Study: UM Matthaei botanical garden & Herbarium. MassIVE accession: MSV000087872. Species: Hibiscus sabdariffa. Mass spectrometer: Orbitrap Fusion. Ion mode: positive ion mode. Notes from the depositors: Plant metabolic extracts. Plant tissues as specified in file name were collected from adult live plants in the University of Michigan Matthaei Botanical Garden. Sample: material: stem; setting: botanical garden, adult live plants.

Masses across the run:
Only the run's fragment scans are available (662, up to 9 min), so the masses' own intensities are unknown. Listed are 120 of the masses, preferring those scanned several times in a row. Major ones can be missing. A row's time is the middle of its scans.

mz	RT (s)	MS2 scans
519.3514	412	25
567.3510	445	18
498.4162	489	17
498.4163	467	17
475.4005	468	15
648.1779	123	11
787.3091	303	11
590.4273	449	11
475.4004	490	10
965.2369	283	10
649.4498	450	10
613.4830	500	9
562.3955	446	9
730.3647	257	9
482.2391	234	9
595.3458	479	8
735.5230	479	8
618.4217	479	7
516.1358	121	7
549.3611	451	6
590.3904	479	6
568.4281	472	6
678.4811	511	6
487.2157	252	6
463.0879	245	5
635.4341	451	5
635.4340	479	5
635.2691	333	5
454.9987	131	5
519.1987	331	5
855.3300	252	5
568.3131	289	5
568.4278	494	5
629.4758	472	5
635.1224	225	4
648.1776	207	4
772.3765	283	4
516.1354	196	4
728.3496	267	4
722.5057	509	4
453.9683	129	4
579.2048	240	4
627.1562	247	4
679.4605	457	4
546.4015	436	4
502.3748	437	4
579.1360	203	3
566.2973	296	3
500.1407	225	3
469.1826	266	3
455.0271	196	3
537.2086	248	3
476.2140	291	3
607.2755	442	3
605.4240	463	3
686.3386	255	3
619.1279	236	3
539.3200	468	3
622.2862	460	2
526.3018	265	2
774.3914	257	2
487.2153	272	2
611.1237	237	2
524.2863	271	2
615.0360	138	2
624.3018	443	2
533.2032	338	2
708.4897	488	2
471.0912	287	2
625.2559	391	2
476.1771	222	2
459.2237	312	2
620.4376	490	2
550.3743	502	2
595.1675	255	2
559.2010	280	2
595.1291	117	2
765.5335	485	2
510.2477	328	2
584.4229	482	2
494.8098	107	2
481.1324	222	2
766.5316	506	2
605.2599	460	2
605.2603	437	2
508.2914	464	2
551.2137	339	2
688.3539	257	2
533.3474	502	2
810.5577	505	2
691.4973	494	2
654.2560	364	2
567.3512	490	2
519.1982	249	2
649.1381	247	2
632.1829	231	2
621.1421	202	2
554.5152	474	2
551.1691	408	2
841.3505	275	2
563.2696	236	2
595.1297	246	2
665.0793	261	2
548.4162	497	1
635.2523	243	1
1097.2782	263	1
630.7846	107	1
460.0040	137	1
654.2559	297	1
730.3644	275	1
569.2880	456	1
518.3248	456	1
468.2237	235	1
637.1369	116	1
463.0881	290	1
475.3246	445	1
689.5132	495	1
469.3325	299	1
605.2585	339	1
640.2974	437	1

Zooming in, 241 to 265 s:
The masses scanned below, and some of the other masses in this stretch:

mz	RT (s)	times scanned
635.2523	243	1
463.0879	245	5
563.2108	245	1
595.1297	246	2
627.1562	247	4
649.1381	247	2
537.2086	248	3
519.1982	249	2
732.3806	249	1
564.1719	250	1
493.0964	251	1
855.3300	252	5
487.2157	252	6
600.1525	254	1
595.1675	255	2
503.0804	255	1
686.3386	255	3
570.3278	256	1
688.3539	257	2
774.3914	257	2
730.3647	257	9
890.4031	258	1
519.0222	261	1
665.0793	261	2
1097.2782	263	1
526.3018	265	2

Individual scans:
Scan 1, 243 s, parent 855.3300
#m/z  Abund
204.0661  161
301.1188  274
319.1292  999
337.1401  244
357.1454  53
Best ion formula, uncertain: C41H51N4O16+. Confidence 0.77.
Peak formulas, by exact mass: 204.0661 C11H10NO3+ | 301.1188 C16H17N2O4+ | 319.1292 C16H19N2O5+ | 337.1401 C16H21N2O6+ | 357.1454 C19H21N2O5+

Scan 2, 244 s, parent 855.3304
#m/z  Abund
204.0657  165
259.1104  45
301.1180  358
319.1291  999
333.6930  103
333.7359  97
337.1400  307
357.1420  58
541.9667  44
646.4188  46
Ion C41H51N4O16+, likely [M+H]+ of C41H50N4O16; structure open. Confidence 0.75.
Peak formulas, by exact mass: 204.0657 C11H10NO3+ | 301.1180 C16H17N2O4+ | 319.1291 C16H19N2O5+ | 337.1400 C16H21N2O6+

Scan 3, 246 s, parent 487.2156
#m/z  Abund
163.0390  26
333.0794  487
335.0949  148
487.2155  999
[M+Na]+ of C21H36O11; a weak lead is C=CC(C)(CCC=C(C)CO)OC1OC(COC2OCC(O)C(O)C2O)C(O)C(O)C1O or something close to it. Confidence 0.51. Likely class: Fatty Acyls.
Possible structures for C21H36O11 [M+Na]+ (probability): C=CC(C)(CCC=C(C)CO)OC1OC(COC2OCC(O)C(O)C2O)C(O)C(O)C1O (17%) | none of these (83%)
Peak formulas, by exact mass: 163.0390 C9H7O3+ | 333.0794 C11H18NaO10+ (C10H18O lost) | 335.0949 C11H20NaO10+ (C10H16O lost) | 487.2155 C21H36NaO11+ precursor

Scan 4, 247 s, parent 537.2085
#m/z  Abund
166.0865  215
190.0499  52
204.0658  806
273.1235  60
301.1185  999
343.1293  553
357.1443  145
Best ion formula, uncertain: C25H33N2O11+. Confidence 0.70.
Peak formulas, by exact mass: 166.0865 C9H12NO2+ | 190.0499 C10H8NO3+ | 204.0658 C11H10NO3+ | 273.1235 C15H17N2O3+ | 301.1185 C16H17N2O4+ | 343.1293 C18H19N2O5+ (C7H14O6 lost) | 357.1443 C19H21N2O5+ (C6H12O6 lost)

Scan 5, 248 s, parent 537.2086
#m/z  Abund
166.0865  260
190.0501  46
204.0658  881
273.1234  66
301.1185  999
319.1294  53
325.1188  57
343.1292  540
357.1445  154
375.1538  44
Ion C25H33N2O11+, likely [M+H]+ of C25H32N2O11; structure open. Confidence 0.70.
Peak formulas, by exact mass: 166.0865 C9H12NO2+ | 190.0501 C10H8NO3+ | 204.0658 C11H10NO3+ | 273.1234 C15H17N2O3+ | 301.1185 C16H17N2O4+ | 319.1294 C16H19N2O5+ | 325.1188 C18H17N2O4+ | 343.1292 C18H19N2O5+ (C7H14O6 lost) | 357.1445 C19H21N2O5+ (C6H12O6 lost) | 375.1538 C19H23N2O6+ (C6H10O5 lost)

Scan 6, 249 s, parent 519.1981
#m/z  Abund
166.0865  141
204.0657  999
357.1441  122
Losses from the precursor: C6H10O5 to 357.1441. Formula candidates: C25H31N2O10+ 0.50; C26H35N2O5S2+ 0.08. Assuming C25H31N2O10+: assigned ions: 357.1441 C19H21N2O5+, 204.0657 C11H10NO3+, 166.0865 C9H12NO2+.

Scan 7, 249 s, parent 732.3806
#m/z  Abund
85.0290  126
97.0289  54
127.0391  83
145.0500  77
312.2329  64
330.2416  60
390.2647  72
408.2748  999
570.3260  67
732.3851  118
Losses from the precursor: C12H20O10 to 408.2748. Formula candidates: C35H58NO15+ 0.68. The first would be C35H54O15 as [M+NH4]+. Assuming C35H58NO15+: fragment formulas: 570.3260 C29H48NO10+, 408.2748 C23H38NO5+, 390.2647 C23H36NO4+, 330.2416 C21H32NO2+, 312.2329 C21H30NO+, 145.0500 C6H9O4+, 127.0391 C6H7O3+, 97.0289 C5H5O2+, 85.0290 C4H5O2+.

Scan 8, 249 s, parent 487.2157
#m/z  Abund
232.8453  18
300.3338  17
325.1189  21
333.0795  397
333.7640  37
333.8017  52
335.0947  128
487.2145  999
Best ion formula, uncertain: C21H36NaO11+. Confidence 0.89. Likely class: Fatty Acyls.
Possible structures for C21H36O11 [M+Na]+ (probability): C=CC(C)(CCC=C(C)CO)OC1OC(COC2OCC(O)C(O)C2O)C(O)C(O)C1O (11%) | none of these (89%)
Peak formulas, by exact mass: 333.0795 C11H18NaO10+ (C10H18O lost) | 335.0947 C11H20NaO10+ (C10H16O lost) | 487.2145 C21H36NaO11+ precursor

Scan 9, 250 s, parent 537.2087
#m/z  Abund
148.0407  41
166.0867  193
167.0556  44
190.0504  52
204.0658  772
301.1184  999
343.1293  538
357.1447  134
Best ion formula, uncertain: C25H33N2O11+. Confidence 0.70.
Peak formulas, by exact mass: 166.0867 C9H12NO2+ | 167.0556 C5H11O6+ | 190.0504 C10H8NO3+ | 204.0658 C11H10NO3+ | 301.1184 C16H17N2O4+ | 343.1293 C18H19N2O5+ (C7H14O6 lost) | 357.1447 C19H21N2O5+ (C6H12O6 lost)

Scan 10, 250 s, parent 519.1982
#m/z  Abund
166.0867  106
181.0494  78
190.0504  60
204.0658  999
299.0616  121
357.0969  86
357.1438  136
Formula candidates: C26H35N2O5S2+ 0.10.

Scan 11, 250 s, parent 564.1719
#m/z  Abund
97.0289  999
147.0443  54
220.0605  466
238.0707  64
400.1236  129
The ion is C26H30NO13+. Confidence 0.98.
Possible structures for C26H29NO13 [M+H]+ (probability): O=C(O)C=Cc1ccc(OC2OC(CO)C(O)C(O)C2OC2OCC(O)(COC(=O)c3cccnc3)C2O)cc1 (in silico) (11%) | none of these (89%)
Peak formulas, by exact mass: 97.0289 C5H5O2+ | 147.0443 C9H7O2+ | 220.0605 C11H10NO4+ | 238.0707 C11H12NO5+ | 400.1236 C17H22NO10+ (C9H8O3 lost)

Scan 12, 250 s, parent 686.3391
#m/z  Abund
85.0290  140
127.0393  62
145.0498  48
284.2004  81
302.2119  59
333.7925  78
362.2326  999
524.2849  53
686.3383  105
Best ion formula, uncertain: C33H52NO14+. Confidence 0.61.
Peak formulas, by exact mass: 85.0290 C4H5O2+ | 127.0393 C6H7O3+ | 145.0498 C6H9O4+ | 284.2004 C19H26NO+ | 302.2119 C19H28NO2+ | 362.2326 C21H32NO4+ | 524.2849 C27H42NO9+ (C6H10O5 lost) | 686.3383 C33H52NO14+ precursor

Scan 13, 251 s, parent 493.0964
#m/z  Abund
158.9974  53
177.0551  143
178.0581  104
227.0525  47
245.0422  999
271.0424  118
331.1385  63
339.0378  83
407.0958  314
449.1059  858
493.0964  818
Ion C20H22NaO13+, likely [M+Na]+ of C20H22O13; structure open. Confidence 0.90.
Peak formulas, by exact mass: 177.0551 C10H9O3+ | 227.0525 C8H12NaO6+ | 245.0422 C11H10NaO5+ | 271.0424 C9H12NaO8+ | 407.0958 C17H20NaO10+ (C3H2O3 lost) | 449.1059 C19H22NaO11+ (CO2 lost) | 493.0964 C20H22NaO13+ precursor

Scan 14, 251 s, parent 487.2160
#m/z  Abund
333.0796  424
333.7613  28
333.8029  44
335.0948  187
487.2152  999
Best ion formula, uncertain: C21H36NaO11+. Confidence 0.89. Likely class: Fatty Acyls.
Possible structures for C21H36O11 [M+Na]+ (probability): C=CC(C)(CCC=C(C)CO)OC1OC(COC2OCC(O)C(O)C2O)C(O)C(O)C1O (11%) | none of these (89%)
Peak formulas, by exact mass: 333.0796 C11H18NaO10+ (C10H18O lost) | 335.0948 C11H20NaO10+ (C10H16O lost) | 487.2152 C21H36NaO11+ precursor

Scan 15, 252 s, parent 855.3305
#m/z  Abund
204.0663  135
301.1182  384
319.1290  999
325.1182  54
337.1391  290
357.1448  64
Best ion formula, uncertain: C41H51N4O16+. Confidence 0.77.
Peak formulas, by exact mass: 204.0663 C11H10NO3+ | 301.1182 C16H17N2O4+ | 319.1290 C16H19N2O5+ | 325.1182 C18H17N2O4+ | 337.1391 C16H21N2O6+ | 357.1448 C19H21N2O5+

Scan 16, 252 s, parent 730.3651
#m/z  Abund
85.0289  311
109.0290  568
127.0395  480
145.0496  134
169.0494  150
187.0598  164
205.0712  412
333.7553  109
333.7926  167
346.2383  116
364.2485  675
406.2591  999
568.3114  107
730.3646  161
Best ion formula, uncertain: C35H56NO15+. Confidence 0.83.
Peak formulas, by exact mass: 85.0289 C4H5O2+ | 109.0290 C6H5O2+ | 127.0395 C6H7O3+ | 145.0496 C6H9O4+ | 169.0494 C8H9O4+ | 187.0598 C8H11O5+ | 205.0712 C8H13O6+ | 346.2383 C21H32NO3+ | 364.2485 C21H34NO4+ | 406.2591 C23H36NO5+ | 568.3114 C29H46NO10+ (C6H10O5 lost) | 730.3646 C35H56NO15+ precursor

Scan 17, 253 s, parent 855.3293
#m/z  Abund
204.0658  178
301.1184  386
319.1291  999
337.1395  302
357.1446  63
Ion C41H51N4O16+, likely [M+H]+ of C41H50N4O16; structure open. Confidence 0.77.
Peak formulas, by exact mass: 204.0658 C11H10NO3+ | 301.1184 C16H17N2O4+ | 319.1291 C16H19N2O5+ | 337.1395 C16H21N2O6+ | 357.1446 C19H21N2O5+

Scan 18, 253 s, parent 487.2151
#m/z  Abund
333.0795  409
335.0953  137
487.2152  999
Best ion formula, uncertain: C21H36NaO11+. Confidence 0.89. Likely class: Fatty Acyls.
Possible structures for C21H36O11 [M+Na]+ (probability): C=CC(C)(CCC=C(C)CO)OC1OC(COC2OCC(O)C(O)C2O)C(O)C(O)C1O (11%) | none of these (89%)
Peak formulas, by exact mass: 333.0795 C11H18NaO10+ (C10H18O lost) | 335.0953 C11H20NaO10+ (C10H16O lost) | 487.2152 C21H36NaO11+ precursor

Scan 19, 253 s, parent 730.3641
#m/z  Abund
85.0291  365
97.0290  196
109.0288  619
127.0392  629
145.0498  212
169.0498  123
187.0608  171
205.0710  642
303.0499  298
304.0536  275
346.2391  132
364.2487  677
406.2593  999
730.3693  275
Best ion formula, uncertain: C35H56NO15+. Confidence 0.83.
Peak formulas, by exact mass: 85.0291 C4H5O2+ | 97.0290 C5H5O2+ | 109.0288 C6H5O2+ | 127.0392 C6H7O3+ | 145.0498 C6H9O4+ | 169.0498 C8H9O4+ | 187.0608 C8H11O5+ | 205.0710 C8H13O6+ | 303.0499 C15H11O7+ | 346.2391 C21H32NO3+ | 364.2487 C21H34NO4+ | 406.2593 C23H36NO5+ | 730.3693 C35H56NO15+ precursor

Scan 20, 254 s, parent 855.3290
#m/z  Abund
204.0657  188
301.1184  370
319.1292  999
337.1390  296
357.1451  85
Best ion formula, uncertain: C41H51N4O16+. Confidence 0.77.
Peak formulas, by exact mass: 204.0657 C11H10NO3+ | 301.1184 C16H17N2O4+ | 319.1292 C16H19N2O5+ | 337.1390 C16H21N2O6+ | 357.1451 C19H21N2O5+

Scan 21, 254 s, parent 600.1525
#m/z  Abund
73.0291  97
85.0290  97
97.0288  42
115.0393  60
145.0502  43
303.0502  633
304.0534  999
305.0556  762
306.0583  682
By mass alone: 115.0393 C5H7O3+, 85.0290 C4H5O2+, 73.0291 C3H5O2+. Formula candidates: C29H30NO11S+ 0.42.

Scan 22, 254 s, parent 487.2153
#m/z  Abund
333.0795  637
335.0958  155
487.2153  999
Ion C21H36NaO11+, likely [M+Na]+ of C21H36O11; structure open. Confidence 0.77. Likely class: Fatty Acyls.
Possible structures for C21H36O11 [M+Na]+ (probability): C=CC(C)(CCC=C(C)CO)OC1OC(COC2OCC(O)C(O)C2O)C(O)C(O)C1O (37%) | C=CC(C)(CCC=C(C)CO)OC1OC(COC2OCC(O)(CO)C2O)C(O)C(O)C1O (11%) | none of these (52%)
Peak formulas, by exact mass: 333.0795 C11H18NaO10+ (C10H18O lost) | 335.0958 C11H20NaO10+ (C10H16O lost) | 487.2153 C21H36NaO11+ precursor

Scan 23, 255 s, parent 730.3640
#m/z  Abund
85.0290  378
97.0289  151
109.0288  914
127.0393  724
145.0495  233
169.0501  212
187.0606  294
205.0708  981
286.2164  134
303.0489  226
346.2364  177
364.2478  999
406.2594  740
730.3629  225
Ion C35H56NO15+, likely [M+H]+ of C35H55NO15; structure open. Confidence 0.70.
Peak formulas, by exact mass: 85.0290 C4H5O2+ | 97.0289 C5H5O2+ | 109.0288 C6H5O2+ | 127.0393 C6H7O3+ | 145.0495 C6H9O4+ | 169.0501 C8H9O4+ | 187.0606 C8H11O5+ | 205.0708 C8H13O6+ | 286.2164 C19H28NO+ | 303.0489 C15H11O7+ | 346.2364 C21H32NO3+ | 364.2478 C21H34NO4+ | 406.2594 C23H36NO5+ | 730.3629 C35H56NO15+ precursor

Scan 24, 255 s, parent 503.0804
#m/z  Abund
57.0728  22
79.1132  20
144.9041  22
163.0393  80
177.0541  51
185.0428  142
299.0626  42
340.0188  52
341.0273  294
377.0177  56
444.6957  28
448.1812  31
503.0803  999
[M+Na]+ of C21H20O13; a weak lead is Myricetin-3-O-galactoside, O=c1c(OC2OC(CO)C(O)C(O)C2O)c(-c2cc(O)c(O)c(O)c2)oc2cc(O)cc(O)c12 or something close to it. Confidence 0.61. Likely class: Flavonoids.
Peak formulas, by exact mass: 163.0393 C9H7O3+ | 177.0541 C10H9O3+ | 185.0428 C6H10NaO5+ | 299.0626 C9H15O11+ | 340.0188 C15H9NaO8+• | 341.0273 C15H10NaO8+ (C6H10O5 lost) | 503.0803 C21H20NaO13+ precursor

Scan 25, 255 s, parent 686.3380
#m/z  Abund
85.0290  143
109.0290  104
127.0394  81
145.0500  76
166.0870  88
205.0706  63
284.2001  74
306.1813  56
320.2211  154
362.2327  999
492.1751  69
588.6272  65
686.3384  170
Best ion formula, uncertain: C33H52NO14+. Confidence 0.61.
Peak formulas, by exact mass: 85.0290 C4H5O2+ | 109.0290 C6H5O2+ | 127.0394 C6H7O3+ | 145.0500 C6H9O4+ | 166.0870 C9H12NO2+ | 205.0706 C8H13O6+ | 284.2001 C19H26NO+ | 320.2211 C19H30NO3+ | 362.2327 C21H32NO4+ | 686.3384 C33H52NO14+ precursor

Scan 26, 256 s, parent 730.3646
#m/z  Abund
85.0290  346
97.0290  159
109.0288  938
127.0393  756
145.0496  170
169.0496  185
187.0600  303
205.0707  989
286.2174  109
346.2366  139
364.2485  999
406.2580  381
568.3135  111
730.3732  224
Ion C35H56NO15+, likely [M+H]+ of C35H55NO15; structure open. Confidence 0.71.
Peak formulas, by exact mass: 85.0290 C4H5O2+ | 97.0290 C5H5O2+ | 109.0288 C6H5O2+ | 127.0393 C6H7O3+ | 145.0496 C6H9O4+ | 169.0496 C8H9O4+ | 187.0600 C8H11O5+ | 205.0707 C8H13O6+ | 286.2174 C19H28NO+ | 346.2366 C21H32NO3+ | 364.2485 C21H34NO4+ | 406.2580 C23H36NO5+ | 568.3135 C29H46NO10+ (C6H10O5 lost) | 730.3732 C35H56NO15+ precursor

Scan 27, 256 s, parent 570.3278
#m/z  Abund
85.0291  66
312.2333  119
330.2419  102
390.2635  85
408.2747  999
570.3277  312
Ion C29H48NO10+, likely [M+H]+ of C29H47NO10; structure open. Confidence 0.75.
Peak formulas, by exact mass: 85.0291 C4H5O2+ | 312.2333 C21H30NO+ | 330.2419 C21H32NO2+ | 390.2635 C23H36NO4+ (C6H12O6 lost) | 408.2747 C23H38NO5+ (C6H10O5 lost) | 570.3277 C29H48NO10+ precursor

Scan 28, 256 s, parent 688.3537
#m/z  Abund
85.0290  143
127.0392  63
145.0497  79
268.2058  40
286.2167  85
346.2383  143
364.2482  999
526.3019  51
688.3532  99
Ion C33H54NO14+, likely [M+H]+ of C33H53NO14; structure open. Confidence 0.75.
Peak formulas, by exact mass: 85.0290 C4H5O2+ | 127.0392 C6H7O3+ | 145.0497 C6H9O4+ | 268.2058 C19H26N+ | 286.2167 C19H28NO+ | 346.2383 C21H32NO3+ | 364.2482 C21H34NO4+ | 526.3019 C27H44NO9+ (C6H10O5 lost) | 688.3532 C33H54NO14+ precursor

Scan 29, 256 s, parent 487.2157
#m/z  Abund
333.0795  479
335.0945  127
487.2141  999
Best ion formula, uncertain: C21H36NaO11+. Confidence 0.81. Likely class: Fatty Acyls.
Possible structures for C21H36O11 [M+Na]+ (probability): C=CC(C)(CCC=C(C)CO)OC1OC(COC2OCC(O)C(O)C2O)C(O)C(O)C1O (20%) | C=CC(C)(CCC=C(C)CO)OC1OC(COC2OCC(O)(CO)C2O)C(O)C(O)C1O (9%) | none of these (71%)
Peak formulas, by exact mass: 333.0795 C11H18NaO10+ (C10H18O lost) | 335.0945 C11H20NaO10+ (C10H16O lost) | 487.2141 C21H36NaO11+ precursor

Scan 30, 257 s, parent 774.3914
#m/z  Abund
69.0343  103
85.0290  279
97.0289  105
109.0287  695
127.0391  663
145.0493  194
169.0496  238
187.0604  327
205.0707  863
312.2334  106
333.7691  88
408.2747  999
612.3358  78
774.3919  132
Ion C37H60NO16+, likely [M+H]+ of C37H59NO16; structure open. Confidence 0.86.
Peak formulas, by exact mass: 69.0343 C4H5O+ | 85.0290 C4H5O2+ | 97.0289 C5H5O2+ | 109.0287 C6H5O2+ | 127.0391 C6H7O3+ | 145.0493 C6H9O4+ | 169.0496 C8H9O4+ | 187.0604 C8H11O5+ | 205.0707 C8H13O6+ | 312.2334 C21H30NO+ | 408.2747 C23H38NO5+ | 774.3919 C37H60NO16+ precursor

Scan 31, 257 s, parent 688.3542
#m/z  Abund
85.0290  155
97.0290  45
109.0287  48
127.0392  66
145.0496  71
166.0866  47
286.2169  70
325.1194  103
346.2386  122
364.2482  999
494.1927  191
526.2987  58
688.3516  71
Ion C33H54NO14+, likely [M+H]+ of C33H53NO14; structure open. Confidence 0.75.
Peak formulas, by exact mass: 85.0290 C4H5O2+ | 97.0290 C5H5O2+ | 109.0287 C6H5O2+ | 127.0392 C6H7O3+ | 145.0496 C6H9O4+ | 166.0866 C9H12NO2+ | 286.2169 C19H28NO+ | 346.2386 C21H32NO3+ | 364.2482 C21H34NO4+ | 688.3516 C33H54NO14+ precursor

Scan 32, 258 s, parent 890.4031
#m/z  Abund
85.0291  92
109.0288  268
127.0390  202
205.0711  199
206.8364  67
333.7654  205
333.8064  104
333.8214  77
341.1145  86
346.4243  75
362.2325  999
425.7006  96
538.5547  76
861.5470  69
Best ion formula, uncertain: C41H64NO20+. Confidence 0.81.
Peak formulas, by exact mass: 85.0291 C4H5O2+ | 109.0288 C6H5O2+ | 127.0390 C6H7O3+ | 205.0711 C8H13O6+ | 362.2325 C21H32NO4+

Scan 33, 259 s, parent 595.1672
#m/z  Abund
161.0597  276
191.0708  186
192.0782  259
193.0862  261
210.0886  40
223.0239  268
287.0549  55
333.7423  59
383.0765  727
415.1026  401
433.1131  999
Best ion formula, uncertain: C27H31O15+. Confidence 0.84.
Peak formulas, by exact mass: 161.0597 C10H9O2+ | 191.0708 C11H11O3+ | 192.0782 C11H12O3+• | 193.0862 C11H13O3+ | 223.0239 C10H7O6+ | 287.0549 C15H11O6+ | 383.0765 C20H15O8+ | 415.1026 C21H19O9+ (C6H12O6 lost) | 433.1131 C21H21O10+ (C6H10O5 lost)

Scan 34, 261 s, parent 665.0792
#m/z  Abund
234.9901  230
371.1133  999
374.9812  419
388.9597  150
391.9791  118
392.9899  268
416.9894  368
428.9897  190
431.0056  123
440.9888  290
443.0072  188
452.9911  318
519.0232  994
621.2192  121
Losses from the precursor: C6H10O4 to 519.0232.

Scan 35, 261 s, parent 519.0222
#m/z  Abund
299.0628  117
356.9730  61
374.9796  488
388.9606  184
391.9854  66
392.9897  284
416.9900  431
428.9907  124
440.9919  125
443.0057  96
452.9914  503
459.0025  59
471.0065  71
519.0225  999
Losses from the precursor: C2H4O2 to 459.0025.

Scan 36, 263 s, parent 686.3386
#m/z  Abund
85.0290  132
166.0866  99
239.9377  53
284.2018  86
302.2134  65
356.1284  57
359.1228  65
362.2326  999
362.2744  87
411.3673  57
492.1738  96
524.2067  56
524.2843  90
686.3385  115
Best ion formula, uncertain: C33H52NO14+. Confidence 0.61.
Peak formulas, by exact mass: 85.0290 C4H5O2+ | 166.0866 C9H12NO2+ | 284.2018 C19H26NO+ | 356.1284 C23H18NO3+ | 362.2326 C21H32NO4+ | 492.1738 C20H30NO13+ (C13H22O lost) | 524.2843 C27H42NO9+ (C6H10O5 lost) | 686.3385 C33H52NO14+ precursor

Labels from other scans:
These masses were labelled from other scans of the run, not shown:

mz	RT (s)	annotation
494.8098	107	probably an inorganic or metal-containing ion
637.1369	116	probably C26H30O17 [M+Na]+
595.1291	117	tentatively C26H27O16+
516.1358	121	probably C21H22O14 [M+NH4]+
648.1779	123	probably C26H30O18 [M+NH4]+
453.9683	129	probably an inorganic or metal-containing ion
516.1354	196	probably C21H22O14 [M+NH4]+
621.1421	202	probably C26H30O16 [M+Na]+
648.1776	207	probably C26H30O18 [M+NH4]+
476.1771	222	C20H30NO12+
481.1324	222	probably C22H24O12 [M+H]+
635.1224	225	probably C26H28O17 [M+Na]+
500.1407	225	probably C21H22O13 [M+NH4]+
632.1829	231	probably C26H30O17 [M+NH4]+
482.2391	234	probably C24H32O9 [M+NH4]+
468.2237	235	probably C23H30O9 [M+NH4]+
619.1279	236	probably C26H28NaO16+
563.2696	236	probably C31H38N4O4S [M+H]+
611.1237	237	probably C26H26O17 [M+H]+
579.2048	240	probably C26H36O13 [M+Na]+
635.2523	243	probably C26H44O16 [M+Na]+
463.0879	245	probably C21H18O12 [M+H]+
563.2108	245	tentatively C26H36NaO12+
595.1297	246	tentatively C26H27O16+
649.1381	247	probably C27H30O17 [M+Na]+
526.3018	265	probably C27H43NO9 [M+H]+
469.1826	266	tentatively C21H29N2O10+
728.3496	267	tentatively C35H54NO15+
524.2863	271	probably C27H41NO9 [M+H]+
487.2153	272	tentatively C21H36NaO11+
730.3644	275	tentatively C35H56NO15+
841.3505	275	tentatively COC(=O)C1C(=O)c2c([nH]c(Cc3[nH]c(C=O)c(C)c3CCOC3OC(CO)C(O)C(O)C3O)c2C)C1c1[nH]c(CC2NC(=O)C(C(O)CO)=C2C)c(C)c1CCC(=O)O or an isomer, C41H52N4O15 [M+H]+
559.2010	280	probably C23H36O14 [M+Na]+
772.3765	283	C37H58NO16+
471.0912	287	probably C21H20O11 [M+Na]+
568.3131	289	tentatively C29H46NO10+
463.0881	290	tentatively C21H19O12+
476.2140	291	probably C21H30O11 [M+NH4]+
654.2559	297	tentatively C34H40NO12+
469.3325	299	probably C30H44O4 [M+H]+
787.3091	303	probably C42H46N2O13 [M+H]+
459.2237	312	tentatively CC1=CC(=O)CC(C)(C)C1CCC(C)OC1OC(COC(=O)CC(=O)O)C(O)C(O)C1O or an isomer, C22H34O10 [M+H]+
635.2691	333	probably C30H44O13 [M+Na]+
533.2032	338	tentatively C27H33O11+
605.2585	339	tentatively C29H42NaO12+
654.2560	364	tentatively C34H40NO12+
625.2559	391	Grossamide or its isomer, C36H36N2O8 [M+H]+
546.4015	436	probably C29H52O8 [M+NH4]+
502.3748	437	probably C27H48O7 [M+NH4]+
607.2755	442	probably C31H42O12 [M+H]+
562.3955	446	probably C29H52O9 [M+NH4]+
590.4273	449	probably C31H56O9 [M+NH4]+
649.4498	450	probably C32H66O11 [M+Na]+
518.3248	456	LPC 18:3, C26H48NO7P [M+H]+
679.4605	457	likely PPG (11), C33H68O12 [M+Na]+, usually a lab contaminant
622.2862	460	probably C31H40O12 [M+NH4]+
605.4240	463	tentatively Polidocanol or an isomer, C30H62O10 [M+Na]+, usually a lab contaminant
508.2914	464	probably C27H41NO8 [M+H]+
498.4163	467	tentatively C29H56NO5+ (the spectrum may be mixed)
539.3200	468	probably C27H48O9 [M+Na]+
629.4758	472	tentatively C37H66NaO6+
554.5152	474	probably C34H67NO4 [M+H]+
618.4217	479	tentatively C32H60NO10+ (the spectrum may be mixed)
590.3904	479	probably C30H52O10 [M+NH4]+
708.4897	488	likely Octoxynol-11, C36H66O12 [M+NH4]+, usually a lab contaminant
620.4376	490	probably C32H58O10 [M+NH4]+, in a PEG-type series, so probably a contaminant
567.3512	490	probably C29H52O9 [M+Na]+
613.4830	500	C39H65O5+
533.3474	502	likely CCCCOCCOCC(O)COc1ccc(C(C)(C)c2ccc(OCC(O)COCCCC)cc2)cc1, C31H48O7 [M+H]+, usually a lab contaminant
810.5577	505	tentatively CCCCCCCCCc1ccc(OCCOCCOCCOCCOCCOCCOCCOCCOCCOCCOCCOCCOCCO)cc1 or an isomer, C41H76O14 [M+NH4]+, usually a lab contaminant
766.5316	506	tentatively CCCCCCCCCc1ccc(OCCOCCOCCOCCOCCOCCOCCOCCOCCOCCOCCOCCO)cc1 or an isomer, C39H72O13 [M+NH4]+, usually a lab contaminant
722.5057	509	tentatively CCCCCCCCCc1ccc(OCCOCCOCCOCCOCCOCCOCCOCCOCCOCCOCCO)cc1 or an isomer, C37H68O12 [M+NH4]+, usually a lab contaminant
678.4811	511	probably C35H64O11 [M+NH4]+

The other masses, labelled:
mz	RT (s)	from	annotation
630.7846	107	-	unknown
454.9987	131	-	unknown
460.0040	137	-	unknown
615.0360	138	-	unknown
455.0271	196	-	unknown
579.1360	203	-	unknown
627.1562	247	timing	probably [M+H]+ of the molecule that gives 649.1381 (C27H30O17)
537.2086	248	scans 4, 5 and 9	probably C25H32N2O11 [M+H]+
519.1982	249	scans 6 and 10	unknown
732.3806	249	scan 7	unknown
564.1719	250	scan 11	C26H30NO13+
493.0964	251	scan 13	probably C20H22O13 [M+Na]+
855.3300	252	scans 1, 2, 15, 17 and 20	probably C41H50N4O16 [M+H]+
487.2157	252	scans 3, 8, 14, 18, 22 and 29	tentatively C=CC(C)(CCC=C(C)CO)OC1OC(COC2OCC(O)C(O)C2O)C(O)C(O)C1O or an isomer, C21H36O11 [M+Na]+
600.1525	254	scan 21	unknown
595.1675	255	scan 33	tentatively C27H31O15+
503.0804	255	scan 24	tentatively Myricetin-3-O-galactoside or an isomer, C21H20O13 [M+Na]+
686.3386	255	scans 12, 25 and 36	tentatively C33H52NO14+
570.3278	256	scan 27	probably C29H47NO10 [M+H]+
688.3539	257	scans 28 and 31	probably C33H53NO14 [M+H]+
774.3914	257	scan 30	probably C37H59NO16 [M+H]+
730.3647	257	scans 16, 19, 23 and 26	probably C35H55NO15 [M+H]+
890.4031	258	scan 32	tentatively C41H64NO20+
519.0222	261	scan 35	unknown
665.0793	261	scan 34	unknown
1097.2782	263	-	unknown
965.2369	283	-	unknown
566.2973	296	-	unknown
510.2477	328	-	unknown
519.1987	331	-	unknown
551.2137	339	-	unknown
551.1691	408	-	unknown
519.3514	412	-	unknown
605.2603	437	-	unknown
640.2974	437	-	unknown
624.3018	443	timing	probably [M+NH4]+ of the molecule that gives 607.2755 (C31H42O12)
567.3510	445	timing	probably [M+Na]+ of the molecule that gives 562.3955 (C29H52O9)
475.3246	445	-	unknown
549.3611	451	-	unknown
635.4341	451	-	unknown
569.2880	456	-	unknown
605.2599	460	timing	probably [M+H]+ of the molecule that gives 622.2862 (C31H40O12)
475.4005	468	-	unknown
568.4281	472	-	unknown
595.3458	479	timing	probably [M+Na]+ of the molecule that gives 590.3904 (C30H52O10)
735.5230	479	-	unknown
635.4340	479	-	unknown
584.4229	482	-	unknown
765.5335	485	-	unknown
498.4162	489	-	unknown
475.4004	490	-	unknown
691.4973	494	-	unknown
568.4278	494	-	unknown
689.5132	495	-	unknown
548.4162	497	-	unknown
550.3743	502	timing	probably [M+NH4]+ of the molecule that gives 533.3474 (C31H48O7), usually a lab contaminant

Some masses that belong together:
- At 247 s, 2 masses probably come from one molecule, C27H30O17: 649.1381 [M+Na]+ and 627.1562 [M+H]+.
- At 442 s, 2 masses probably come from one molecule, C31H42O12: 607.2755 [M+H]+ and 624.3018 [M+NH4]+.
- At 446 s, 2 masses probably come from one molecule, C29H52O9: 562.3955 [M+NH4]+ and 567.3510 [M+Na]+.
- At 460 s, 2 masses probably come from one molecule, C31H40O12: 622.2862 [M+NH4]+ and 605.2599 [M+H]+.
- At 479 s, 2 masses probably come from one molecule, C30H52O10: 590.3904 [M+NH4]+ and 595.3458 [M+Na]+.
- At 502 s, 2 masses probably come from one molecule, likely CCCCOCCOCC(O)COc1ccc(C(C)(C)c2ccc(OCC(O)COCCCC)cc2)cc1 (C31H48O7), usually a lab contaminant: 533.3474 [M+H]+ and 550.3743 [M+NH4]+.